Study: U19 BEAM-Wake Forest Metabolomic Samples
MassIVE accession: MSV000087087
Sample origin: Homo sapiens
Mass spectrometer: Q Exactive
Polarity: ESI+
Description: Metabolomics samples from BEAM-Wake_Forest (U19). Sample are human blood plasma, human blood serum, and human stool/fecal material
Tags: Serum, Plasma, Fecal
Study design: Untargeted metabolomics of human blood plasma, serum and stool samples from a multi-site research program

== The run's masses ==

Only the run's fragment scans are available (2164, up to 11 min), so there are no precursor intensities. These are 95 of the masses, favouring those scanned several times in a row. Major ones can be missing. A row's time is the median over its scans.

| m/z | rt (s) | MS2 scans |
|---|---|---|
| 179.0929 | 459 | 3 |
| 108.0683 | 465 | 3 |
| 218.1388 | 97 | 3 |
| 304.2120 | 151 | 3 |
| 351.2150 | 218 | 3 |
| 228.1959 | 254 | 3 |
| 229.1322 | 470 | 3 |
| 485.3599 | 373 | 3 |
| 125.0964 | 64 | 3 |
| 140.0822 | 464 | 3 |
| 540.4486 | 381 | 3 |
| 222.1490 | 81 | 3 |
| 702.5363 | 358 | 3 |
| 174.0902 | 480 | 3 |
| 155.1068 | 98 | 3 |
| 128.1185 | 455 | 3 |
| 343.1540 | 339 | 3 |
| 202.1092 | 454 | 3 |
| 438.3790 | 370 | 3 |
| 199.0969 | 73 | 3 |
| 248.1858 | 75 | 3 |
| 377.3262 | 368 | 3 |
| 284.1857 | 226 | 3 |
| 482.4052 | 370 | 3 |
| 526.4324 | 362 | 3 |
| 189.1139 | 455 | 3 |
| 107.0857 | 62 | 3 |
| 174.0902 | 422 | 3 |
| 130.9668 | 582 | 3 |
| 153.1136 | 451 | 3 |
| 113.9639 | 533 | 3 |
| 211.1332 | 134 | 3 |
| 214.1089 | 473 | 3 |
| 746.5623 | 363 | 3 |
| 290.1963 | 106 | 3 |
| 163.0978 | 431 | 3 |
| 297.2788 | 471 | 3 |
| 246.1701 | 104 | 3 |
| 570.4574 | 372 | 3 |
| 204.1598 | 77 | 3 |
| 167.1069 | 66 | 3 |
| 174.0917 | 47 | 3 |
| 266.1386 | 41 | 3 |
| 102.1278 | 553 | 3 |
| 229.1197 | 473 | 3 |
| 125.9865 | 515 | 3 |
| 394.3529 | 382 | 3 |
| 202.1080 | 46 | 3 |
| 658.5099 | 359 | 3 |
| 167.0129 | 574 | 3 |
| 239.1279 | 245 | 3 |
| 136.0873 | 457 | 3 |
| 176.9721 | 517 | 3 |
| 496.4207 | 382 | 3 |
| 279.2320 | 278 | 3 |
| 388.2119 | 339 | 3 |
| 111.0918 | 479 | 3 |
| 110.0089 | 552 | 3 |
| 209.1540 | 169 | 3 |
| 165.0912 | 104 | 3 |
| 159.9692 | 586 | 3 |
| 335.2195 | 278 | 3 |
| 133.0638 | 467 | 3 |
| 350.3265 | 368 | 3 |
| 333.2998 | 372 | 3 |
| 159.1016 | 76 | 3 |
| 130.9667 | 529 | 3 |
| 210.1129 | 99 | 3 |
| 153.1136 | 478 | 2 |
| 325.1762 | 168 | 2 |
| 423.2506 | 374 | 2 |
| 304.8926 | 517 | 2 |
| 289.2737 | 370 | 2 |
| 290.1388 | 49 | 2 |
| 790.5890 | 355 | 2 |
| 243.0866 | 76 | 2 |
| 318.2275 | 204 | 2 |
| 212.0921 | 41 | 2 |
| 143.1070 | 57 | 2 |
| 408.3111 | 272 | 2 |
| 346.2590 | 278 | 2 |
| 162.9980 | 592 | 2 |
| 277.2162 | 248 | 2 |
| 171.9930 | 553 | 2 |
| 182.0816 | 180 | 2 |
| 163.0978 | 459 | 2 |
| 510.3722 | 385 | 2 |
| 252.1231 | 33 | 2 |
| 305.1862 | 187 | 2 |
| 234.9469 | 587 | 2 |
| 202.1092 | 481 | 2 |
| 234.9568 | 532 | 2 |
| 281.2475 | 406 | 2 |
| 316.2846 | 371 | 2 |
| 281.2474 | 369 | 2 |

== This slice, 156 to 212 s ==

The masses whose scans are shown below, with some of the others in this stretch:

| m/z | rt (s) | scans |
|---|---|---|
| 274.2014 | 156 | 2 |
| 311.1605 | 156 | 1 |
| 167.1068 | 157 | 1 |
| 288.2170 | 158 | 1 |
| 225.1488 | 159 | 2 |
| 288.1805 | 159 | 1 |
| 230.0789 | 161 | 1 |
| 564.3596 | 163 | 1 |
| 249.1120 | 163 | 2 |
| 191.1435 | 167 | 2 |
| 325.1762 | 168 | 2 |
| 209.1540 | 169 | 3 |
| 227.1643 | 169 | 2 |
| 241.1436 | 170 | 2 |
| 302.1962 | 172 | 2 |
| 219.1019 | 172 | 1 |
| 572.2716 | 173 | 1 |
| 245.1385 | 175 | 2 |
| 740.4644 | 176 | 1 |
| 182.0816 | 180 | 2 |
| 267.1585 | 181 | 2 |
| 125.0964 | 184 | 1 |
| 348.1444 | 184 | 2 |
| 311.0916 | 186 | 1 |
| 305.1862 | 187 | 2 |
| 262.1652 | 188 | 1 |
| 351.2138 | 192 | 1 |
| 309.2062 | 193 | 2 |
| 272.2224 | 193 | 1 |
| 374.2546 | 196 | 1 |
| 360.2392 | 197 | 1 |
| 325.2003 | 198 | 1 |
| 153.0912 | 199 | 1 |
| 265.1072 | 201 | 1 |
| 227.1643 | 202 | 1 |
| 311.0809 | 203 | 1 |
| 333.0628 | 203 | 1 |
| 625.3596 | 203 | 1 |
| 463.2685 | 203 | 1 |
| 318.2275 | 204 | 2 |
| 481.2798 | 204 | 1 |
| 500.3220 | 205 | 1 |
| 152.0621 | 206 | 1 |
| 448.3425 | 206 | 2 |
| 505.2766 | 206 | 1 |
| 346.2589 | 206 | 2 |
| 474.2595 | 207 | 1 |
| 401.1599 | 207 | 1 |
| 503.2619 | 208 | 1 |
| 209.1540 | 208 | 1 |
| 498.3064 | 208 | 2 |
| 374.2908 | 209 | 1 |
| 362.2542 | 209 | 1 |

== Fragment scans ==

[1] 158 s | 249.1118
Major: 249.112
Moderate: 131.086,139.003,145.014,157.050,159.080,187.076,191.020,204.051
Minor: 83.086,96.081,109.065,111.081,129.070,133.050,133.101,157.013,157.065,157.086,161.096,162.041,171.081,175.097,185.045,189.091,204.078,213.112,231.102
Best ion formula, uncertain: C14H17O4+.
Peak assignments:
249.112: C14H17O4+ precursor
231.102: C14H15O3+
204.078: C12H12O3+•
189.091: C12H13O2+
187.076: C12H11O2+
171.081: C12H11O+
161.096: C11H13O+
159.080: C11H11O+
157.086: C8H13O3+
157.065: C11H9O+
157.050: C7H9O4+
133.101: C10H13+
133.050: C5H9O4+
131.086: C10H11+
129.070: C10H9+
111.081: C7H11O+
109.065: C7H9O+
83.086: C6H11+

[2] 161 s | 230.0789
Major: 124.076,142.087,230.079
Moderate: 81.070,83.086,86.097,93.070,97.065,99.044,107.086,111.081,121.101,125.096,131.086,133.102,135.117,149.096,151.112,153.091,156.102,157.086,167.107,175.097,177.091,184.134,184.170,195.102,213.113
Best ion formula, uncertain: C11H13NNaO3+. Another ion of the same compound would help confirm this.
Peak assignments:
230.079: C11H13NNaO3+ precursor
177.091: C11H13O2+
153.091: C9H13O2+
149.096: C10H13O+
142.087: C7H12NO2+
133.102: C10H13+
131.086: C10H11+
125.096: C8H13O+
124.076: C7H10NO+
121.101: C9H13+
111.081: C7H11O+
107.086: C8H11+
99.044: C5H7O2+
97.065: C6H9O+
93.070: C7H9+
83.086: C6H11+
81.070: C6H9+

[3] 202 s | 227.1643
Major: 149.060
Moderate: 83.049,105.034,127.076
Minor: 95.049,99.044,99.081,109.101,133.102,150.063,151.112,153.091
C13H23O3+; most likely C13H22O3 as [M+H]+. No structure assigned. Much of the strong signal is not assigned to this ion.

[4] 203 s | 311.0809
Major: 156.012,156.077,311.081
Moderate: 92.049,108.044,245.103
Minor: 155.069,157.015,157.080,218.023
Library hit: Sulfadimethoxine; C12H14N4O4S; [M+H]+; COc1cc(NS(=O)(=O)c2ccc(N)cc2)nc(OC)n1. The isomer Sulfadoxine (COc1ncnc(NS(=O)(=O)c2ccc(N)cc2)c1OC) fits about as well. Belongs to Benzenoids > Benzene and substituted derivatives.
Peak assignments:
311.081: C12H15N4O4S+ precursor
245.103: C12H13N4O2+
218.023: C6H8N3O4S+
156.077: C6H10N3O2+
156.012: C6H6NO2S+
108.044: C6H6NO+
92.049: C6H6N+

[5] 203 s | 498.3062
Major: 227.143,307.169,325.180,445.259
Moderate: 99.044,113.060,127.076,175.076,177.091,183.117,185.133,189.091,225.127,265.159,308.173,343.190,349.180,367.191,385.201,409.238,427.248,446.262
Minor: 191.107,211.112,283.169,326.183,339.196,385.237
C26H44NO8+; most likely C26H40O8 as [M+NH4]+. No structure assigned.
Peak assignments:
445.259: C26H37O6+
427.248: C26H35O5+
409.238: C26H33O4+
385.237: C24H33O4+
385.201: C23H29O5+
367.191: C23H27O4+
265.159: C19H21O+
227.143: C16H19O+
225.127: C16H17O+
211.112: C15H15O+
191.107: C12H15O2+
189.091: C12H13O2+
185.133: C14H17+
183.117: C14H15+
177.091: C11H13O2+
175.076: C11H11O2+
127.076: C7H11O2+
113.060: C6H9O2+
99.044: C5H7O2+

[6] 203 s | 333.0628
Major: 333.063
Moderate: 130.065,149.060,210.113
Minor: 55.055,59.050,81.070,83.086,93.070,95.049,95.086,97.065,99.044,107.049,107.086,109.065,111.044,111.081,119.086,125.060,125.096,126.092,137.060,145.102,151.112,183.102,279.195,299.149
Comes out with scan 4, and the two masses fit one molecule, C12H14N4O4S, as [M+H]+ there and [M+Na]+ here. So this ion is probably C12H14N4NaO4S+.
Peak assignments:
333.063: C12H14N4NaO4S+ precursor
149.060: C9H9O2+
137.060: C8H9O2+
130.065: C9H8N+
126.092: C7H12NO+
125.096: C8H13O+
125.060: C7H9O2+
119.086: C9H11+
111.081: C7H11O+
111.044: C6H7O2+
109.065: C7H9O+
107.086: C8H11+
107.049: C7H7O+
99.044: C5H7O2+
97.065: C6H9O+
95.086: C7H11+
95.049: C6H7O+
93.070: C7H9+
83.086: C6H11+
81.070: C6H9+
59.050: C3H7O+
55.055: C4H7+

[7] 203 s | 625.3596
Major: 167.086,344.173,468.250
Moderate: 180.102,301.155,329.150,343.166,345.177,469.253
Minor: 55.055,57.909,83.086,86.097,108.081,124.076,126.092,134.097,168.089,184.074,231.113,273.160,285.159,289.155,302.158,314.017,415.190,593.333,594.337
Best ion formula, uncertain: C34H49N4O7+.
Peak assignments:
593.333: C33H45N4O6+
468.250: C26H34N3O5+
344.173: C19H24N2O4+•
343.166: C19H23N2O4+
329.150: C18H21N2O4+
301.155: C17H21N2O3+
289.155: C16H21N2O3+
285.159: C17H21N2O2+
273.160: C16H21N2O2+
231.113: C13H15N2O2+
180.102: C10H14NO2+
167.086: C13H11+
134.097: C9H12N+
126.092: C7H12NO+
124.076: C7H10NO+
108.081: C7H10N+
86.097: C5H12N+
83.086: C6H11+
55.055: C4H7+

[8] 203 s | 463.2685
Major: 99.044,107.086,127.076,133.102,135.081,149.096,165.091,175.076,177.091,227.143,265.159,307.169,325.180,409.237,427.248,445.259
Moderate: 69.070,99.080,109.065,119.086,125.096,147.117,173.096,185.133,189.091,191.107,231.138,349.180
Best ion formula, uncertain: C26H39O7+.
Peak assignments:
445.259: C26H37O6+
427.248: C26H35O5+
409.237: C26H33O4+
349.180: C23H25O3+
231.138: C15H19O2+
227.143: C16H19O+
191.107: C12H15O2+
189.091: C12H13O2+
185.133: C14H17+
177.091: C11H13O2+
175.076: C11H11O2+
173.096: C12H13O+
165.091: C10H13O2+
149.096: C10H13O+
147.117: C11H15+
135.081: C9H11O+
133.102: C10H13+
127.076: C7H11O2+
125.096: C8H13O+
119.086: C9H11+
109.065: C7H9O+
107.086: C8H11+
99.080: C6H11O+
99.044: C5H7O2+
69.070: C5H9+

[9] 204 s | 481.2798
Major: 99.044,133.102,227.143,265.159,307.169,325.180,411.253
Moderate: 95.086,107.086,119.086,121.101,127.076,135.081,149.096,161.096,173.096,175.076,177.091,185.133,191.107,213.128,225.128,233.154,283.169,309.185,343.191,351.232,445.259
Elutes with scan 5, and together they fit one molecule, C26H40O8, as [M+NH4]+ there and [M+H]+ here. That would make the ion C26H41O8+.
Peak assignments:
445.259: C26H37O6+
351.232: C24H31O2+
233.154: C15H21O2+
227.143: C16H19O+
225.128: C16H17O+
213.128: C15H17O+
191.107: C12H15O2+
185.133: C14H17+
177.091: C11H13O2+
175.076: C11H11O2+
173.096: C12H13O+
161.096: C11H13O+
149.096: C10H13O+
135.081: C9H11O+
133.102: C10H13+
127.076: C7H11O2+
121.101: C9H13+
119.086: C9H11+
107.086: C8H11+
99.044: C5H7O2+
95.086: C7H11+

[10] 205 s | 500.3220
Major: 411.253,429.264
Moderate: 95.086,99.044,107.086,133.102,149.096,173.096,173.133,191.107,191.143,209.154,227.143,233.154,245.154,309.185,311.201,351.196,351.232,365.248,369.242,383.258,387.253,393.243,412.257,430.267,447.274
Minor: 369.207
C26H46NO8+; most likely C26H42O8 as [M+NH4]+. No structure assigned.
Peak assignments:
447.274: C26H39O6+
429.264: C26H37O5+
411.253: C26H35O4+
387.253: C24H35O4+
383.258: C25H35O3+
369.242: C24H33O3+
369.207: C23H29O4+
365.248: C25H33O2+
351.232: C24H31O2+
245.154: C16H21O2+
233.154: C15H21O2+
227.143: C16H19O+
209.154: C13H21O2+
191.143: C13H19O+
191.107: C12H15O2+
173.133: C13H17+
173.096: C12H13O+
149.096: C10H13O+
133.102: C10H13+
107.086: C8H11+
99.044: C5H7O2+
95.086: C7H11+

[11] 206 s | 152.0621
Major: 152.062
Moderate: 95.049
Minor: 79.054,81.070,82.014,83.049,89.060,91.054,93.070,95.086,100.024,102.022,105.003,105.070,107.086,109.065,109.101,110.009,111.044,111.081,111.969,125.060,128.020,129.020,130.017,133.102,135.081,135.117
By mass alone: 89.060 C4H9O2+.

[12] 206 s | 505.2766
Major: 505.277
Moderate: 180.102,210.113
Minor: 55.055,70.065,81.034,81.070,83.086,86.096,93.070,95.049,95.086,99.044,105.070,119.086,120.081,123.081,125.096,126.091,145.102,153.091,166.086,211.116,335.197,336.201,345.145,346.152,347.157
Comes out with scan 10, and together they fit one molecule, C26H42O8, as [M+NH4]+ there and [M+Na]+ here. Going by this scan only: By mass alone: 153.091 C9H13O2+, 145.102 C11H13+, 126.091 C7H12NO+, 125.096 C8H13O+, 123.081 C8H11O+, 120.081 C8H10N+, 119.086 C9H11+, 105.070 C8H9+, 99.044 C5H7O2+, 95.086 C7H11+, 95.049 C6H7O+, 93.070 C7H9+, 86.096 C5H12N+, 83.086 C6H11+, 81.070 C6H9+, 81.034 C5H5O+, 70.065 C4H8N+, 55.055 C4H7+.

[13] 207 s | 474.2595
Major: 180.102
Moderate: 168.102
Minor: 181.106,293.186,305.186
Formula candidates: C25H36N3O6+, score 0.33.

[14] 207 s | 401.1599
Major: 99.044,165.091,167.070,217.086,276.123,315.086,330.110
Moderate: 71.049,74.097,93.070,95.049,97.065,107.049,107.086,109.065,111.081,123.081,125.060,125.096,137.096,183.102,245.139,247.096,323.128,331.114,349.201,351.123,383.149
Mass differences fit H2O to 383.149. By mass alone: 137.096 C9H13O+, 125.096 C8H13O+, 125.060 C7H9O2+, 123.081 C8H11O+, 111.081 C7H11O+, 109.065 C7H9O+, 107.086 C8H11+, 107.049 C7H7O+, 99.044 C5H7O2+, 97.065 C6H9O+, 95.049 C6H7O+, 93.070 C7H9+, 74.097 C4H12N+, 71.049 C4H7O+.

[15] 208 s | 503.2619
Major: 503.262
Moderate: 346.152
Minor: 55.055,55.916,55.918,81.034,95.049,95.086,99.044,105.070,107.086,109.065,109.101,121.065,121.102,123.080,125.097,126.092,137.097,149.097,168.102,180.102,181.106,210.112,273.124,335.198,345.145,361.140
Appears at about the same time as scan 5, and together they fit one molecule, C26H40O8, as [M+NH4]+ there and [M+Na]+ here. So this ion is probably C26H40NaO8+.
Peak assignments:
503.262: C26H40NaO8+ precursor
335.198: C21H28NaO2+
149.097: C10H13O+
137.097: C9H13O+
125.097: C8H13O+
123.080: C8H11O+
121.102: C9H13+
121.065: C8H9O+
109.101: C8H13+
109.065: C7H9O+
107.086: C8H11+
105.070: C8H9+
99.044: C5H7O2+
95.086: C7H11+
95.049: C6H7O+
81.034: C5H5O+
55.055: C4H7+

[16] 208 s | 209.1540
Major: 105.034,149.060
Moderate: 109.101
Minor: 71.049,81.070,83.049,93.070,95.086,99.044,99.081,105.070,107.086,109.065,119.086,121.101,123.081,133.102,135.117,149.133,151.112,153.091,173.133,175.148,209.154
C13H21O2+; most likely C13H20O2 as [M+H]+. No structure assigned.
Peak assignments:
209.154: C13H21O2+ precursor
173.133: C13H17+
153.091: C9H13O2+
151.112: C10H15O+
149.133: C11H17+
135.117: C10H15+
133.102: C10H13+
123.081: C8H11O+
121.101: C9H13+
119.086: C9H11+
109.101: C8H13+
109.065: C7H9O+
107.086: C8H11+
105.070: C8H9+
105.034: C7H5O+
99.081: C6H11O+
99.044: C5H7O2+
95.086: C7H11+
93.070: C7H9+
83.049: C5H7O+
81.070: C6H9+
71.049: C4H7O+
Chance of each structure for C13H20O2 [M+H]+:
CC(=O)C=CC12OC1(C)CCCC2(C)C (13%)
CC1=CC(=O)CC(C)(C)C1C=CC(C)O (6%)
not listed (81%)

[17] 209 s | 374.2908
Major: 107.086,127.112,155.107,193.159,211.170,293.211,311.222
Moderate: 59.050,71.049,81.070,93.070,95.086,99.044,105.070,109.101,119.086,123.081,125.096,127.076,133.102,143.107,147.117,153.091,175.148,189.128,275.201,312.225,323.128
Ion formula C20H40NO5+; adduct and structure open. A better scan would help confirm this.
Peak assignments:
311.222: C18H31O4+
293.211: C18H29O3+
275.201: C18H27O2+
211.170: C13H23O2+
193.159: C13H21O+
189.128: C13H17O+
175.148: C13H19+
155.107: C9H15O2+
153.091: C9H13O2+
147.117: C11H15+
143.107: C8H15O2+
133.102: C10H13+
127.112: C8H15O+
127.076: C7H11O2+
125.096: C8H13O+
123.081: C8H11O+
119.086: C9H11+
109.101: C8H13+
107.086: C8H11+
105.070: C8H9+
99.044: C5H7O2+
95.086: C7H11+
93.070: C7H9+
81.070: C6H9+
71.049: C4H7O+
59.050: C3H7O+

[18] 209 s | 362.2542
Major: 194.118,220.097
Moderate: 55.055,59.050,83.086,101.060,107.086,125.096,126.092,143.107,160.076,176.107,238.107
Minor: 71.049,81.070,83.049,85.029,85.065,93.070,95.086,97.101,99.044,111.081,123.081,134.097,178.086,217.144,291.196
Ion formula C18H36NO6+; adduct and structure open. A better scan would help confirm this.
Peak assignments:
291.196: C18H27O3+
217.144: C11H21O4+
194.118: C11H16NO2+
178.086: C10H12NO2+
176.107: C11H14NO+
160.076: C10H10NO+
143.107: C8H15O2+
125.096: C8H13O+
123.081: C8H11O+
111.081: C7H11O+
107.086: C8H11+
101.060: C5H9O2+
99.044: C5H7O2+
97.101: C7H13+
95.086: C7H11+
93.070: C7H9+
85.065: C5H9O+
85.029: C4H5O2+
83.086: C6H11+
83.049: C5H7O+
81.070: C6H9+
71.049: C4H7O+
59.050: C3H7O+
55.055: C4H7+

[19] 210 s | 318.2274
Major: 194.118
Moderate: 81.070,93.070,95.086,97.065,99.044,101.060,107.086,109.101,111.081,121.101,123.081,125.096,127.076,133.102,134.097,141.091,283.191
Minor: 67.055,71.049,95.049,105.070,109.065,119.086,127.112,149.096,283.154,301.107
Best ion formula, uncertain: C16H32NO5+. Another ion of the same compound would help confirm this.
Peak assignments:
283.191: C16H27O4+
149.096: C10H13O+
141.091: C8H13O2+
134.097: C9H12N+
133.102: C10H13+
127.112: C8H15O+
127.076: C7H11O2+
125.096: C8H13O+
123.081: C8H11O+
121.101: C9H13+
119.086: C9H11+
111.081: C7H11O+
109.101: C8H13+
109.065: C7H9O+
107.086: C8H11+
105.070: C8H9+
101.060: C5H9O2+
99.044: C5H7O2+
97.065: C6H9O+
95.086: C7H11+
95.049: C6H7O+
93.070: C7H9+
81.070: C6H9+
71.049: C4H7O+
67.055: C5H7+

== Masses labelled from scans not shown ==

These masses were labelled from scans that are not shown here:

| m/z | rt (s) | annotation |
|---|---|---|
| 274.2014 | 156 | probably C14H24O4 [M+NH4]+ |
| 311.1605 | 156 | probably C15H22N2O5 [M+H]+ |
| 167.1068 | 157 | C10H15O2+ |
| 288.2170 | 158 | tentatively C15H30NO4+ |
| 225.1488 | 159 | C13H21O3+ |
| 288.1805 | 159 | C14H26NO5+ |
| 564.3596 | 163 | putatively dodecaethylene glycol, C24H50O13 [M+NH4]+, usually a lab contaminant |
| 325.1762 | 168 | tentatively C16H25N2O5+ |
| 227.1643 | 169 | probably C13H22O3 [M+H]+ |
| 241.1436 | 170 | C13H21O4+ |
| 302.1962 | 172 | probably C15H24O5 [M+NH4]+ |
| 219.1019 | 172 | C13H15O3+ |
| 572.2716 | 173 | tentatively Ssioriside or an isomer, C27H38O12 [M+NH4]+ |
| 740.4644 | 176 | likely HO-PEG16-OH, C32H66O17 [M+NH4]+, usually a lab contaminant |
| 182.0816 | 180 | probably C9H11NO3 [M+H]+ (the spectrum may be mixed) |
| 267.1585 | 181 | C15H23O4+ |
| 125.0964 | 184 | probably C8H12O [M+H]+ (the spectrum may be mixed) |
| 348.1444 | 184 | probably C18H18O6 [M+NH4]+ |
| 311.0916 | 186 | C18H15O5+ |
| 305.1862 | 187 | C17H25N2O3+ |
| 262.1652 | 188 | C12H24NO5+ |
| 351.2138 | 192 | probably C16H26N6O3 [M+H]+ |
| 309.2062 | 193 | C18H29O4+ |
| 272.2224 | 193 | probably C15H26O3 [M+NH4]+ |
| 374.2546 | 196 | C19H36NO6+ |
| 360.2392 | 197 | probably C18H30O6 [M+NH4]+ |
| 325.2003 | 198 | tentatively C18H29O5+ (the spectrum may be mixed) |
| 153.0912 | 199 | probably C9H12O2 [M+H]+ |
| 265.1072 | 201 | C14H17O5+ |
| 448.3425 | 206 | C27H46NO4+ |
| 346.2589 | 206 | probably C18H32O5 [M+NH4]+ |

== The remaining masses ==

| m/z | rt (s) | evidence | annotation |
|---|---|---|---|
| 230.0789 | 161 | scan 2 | tentatively C11H13NNaO3+ |
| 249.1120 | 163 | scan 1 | tentatively C14H17O4+ |
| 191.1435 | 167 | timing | probably [M+H-2H2O]+ of the molecule that gives 227.1643 (C13H22O3) |
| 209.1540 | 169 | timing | probably [M+H-H2O]+ of the molecule that gives 227.1643 (C13H22O3) |
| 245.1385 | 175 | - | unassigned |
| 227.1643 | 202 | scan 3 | probably C13H22O3 [M+H]+ (the spectrum may be mixed) |
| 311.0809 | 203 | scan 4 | putatively Sulfadimethoxine or an isomer, C12H14N4O4S [M+H]+, often an added standard |
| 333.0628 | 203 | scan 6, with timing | probably [M+Na]+ of the molecule that gives 311.0809 (putatively Sulfadimethoxine or an isomer), often an added standard |
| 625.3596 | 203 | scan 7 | tentatively C34H49N4O7+ |
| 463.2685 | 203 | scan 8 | tentatively C26H39O7+ |
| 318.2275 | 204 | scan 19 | tentatively C16H32NO5+ |
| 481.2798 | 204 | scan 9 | probably C26H40O8 [M+H]+ |
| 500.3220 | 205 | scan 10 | probably C26H42O8 [M+NH4]+ |
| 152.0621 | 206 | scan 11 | unassigned |
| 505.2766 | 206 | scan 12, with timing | probably [M+Na]+ of the molecule that gives 500.3220 (C26H42O8) |
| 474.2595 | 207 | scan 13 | unassigned |
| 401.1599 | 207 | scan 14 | unassigned |
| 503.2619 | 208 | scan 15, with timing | probably [M+Na]+ of the molecule that gives 481.2798 (C26H40O8) |
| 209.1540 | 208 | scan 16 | probably C13H20O2 [M+H]+ |
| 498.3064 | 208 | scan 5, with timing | probably [M+NH4]+ of the molecule that gives 481.2798 (C26H40O8) |
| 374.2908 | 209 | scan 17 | probably C20H40NO5+ |
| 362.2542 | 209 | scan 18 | probably C18H36NO6+ |

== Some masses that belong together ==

- At 169 s, 3 masses probably come from one molecule, C13H22O3: 227.1643 [M+H]+, 209.1540 [M+H-H2O]+ and 191.1435 [M+H-2H2O]+.
- At 203 s, 2 masses probably come from one molecule, putatively Sulfadimethoxine or an isomer (C12H14N4O4S), often an added standard: 311.0809 [M+H]+ and 333.0628 [M+Na]+.
- At 204 s, 3 masses probably come from one molecule, C26H40O8: 481.2798 [M+H]+, 503.2619 [M+Na]+ and 498.3064 [M+NH4]+.
- At 205 s, 2 masses probably come from one molecule, C26H42O8: 500.3220 [M+NH4]+ and 505.2766 [M+Na]+.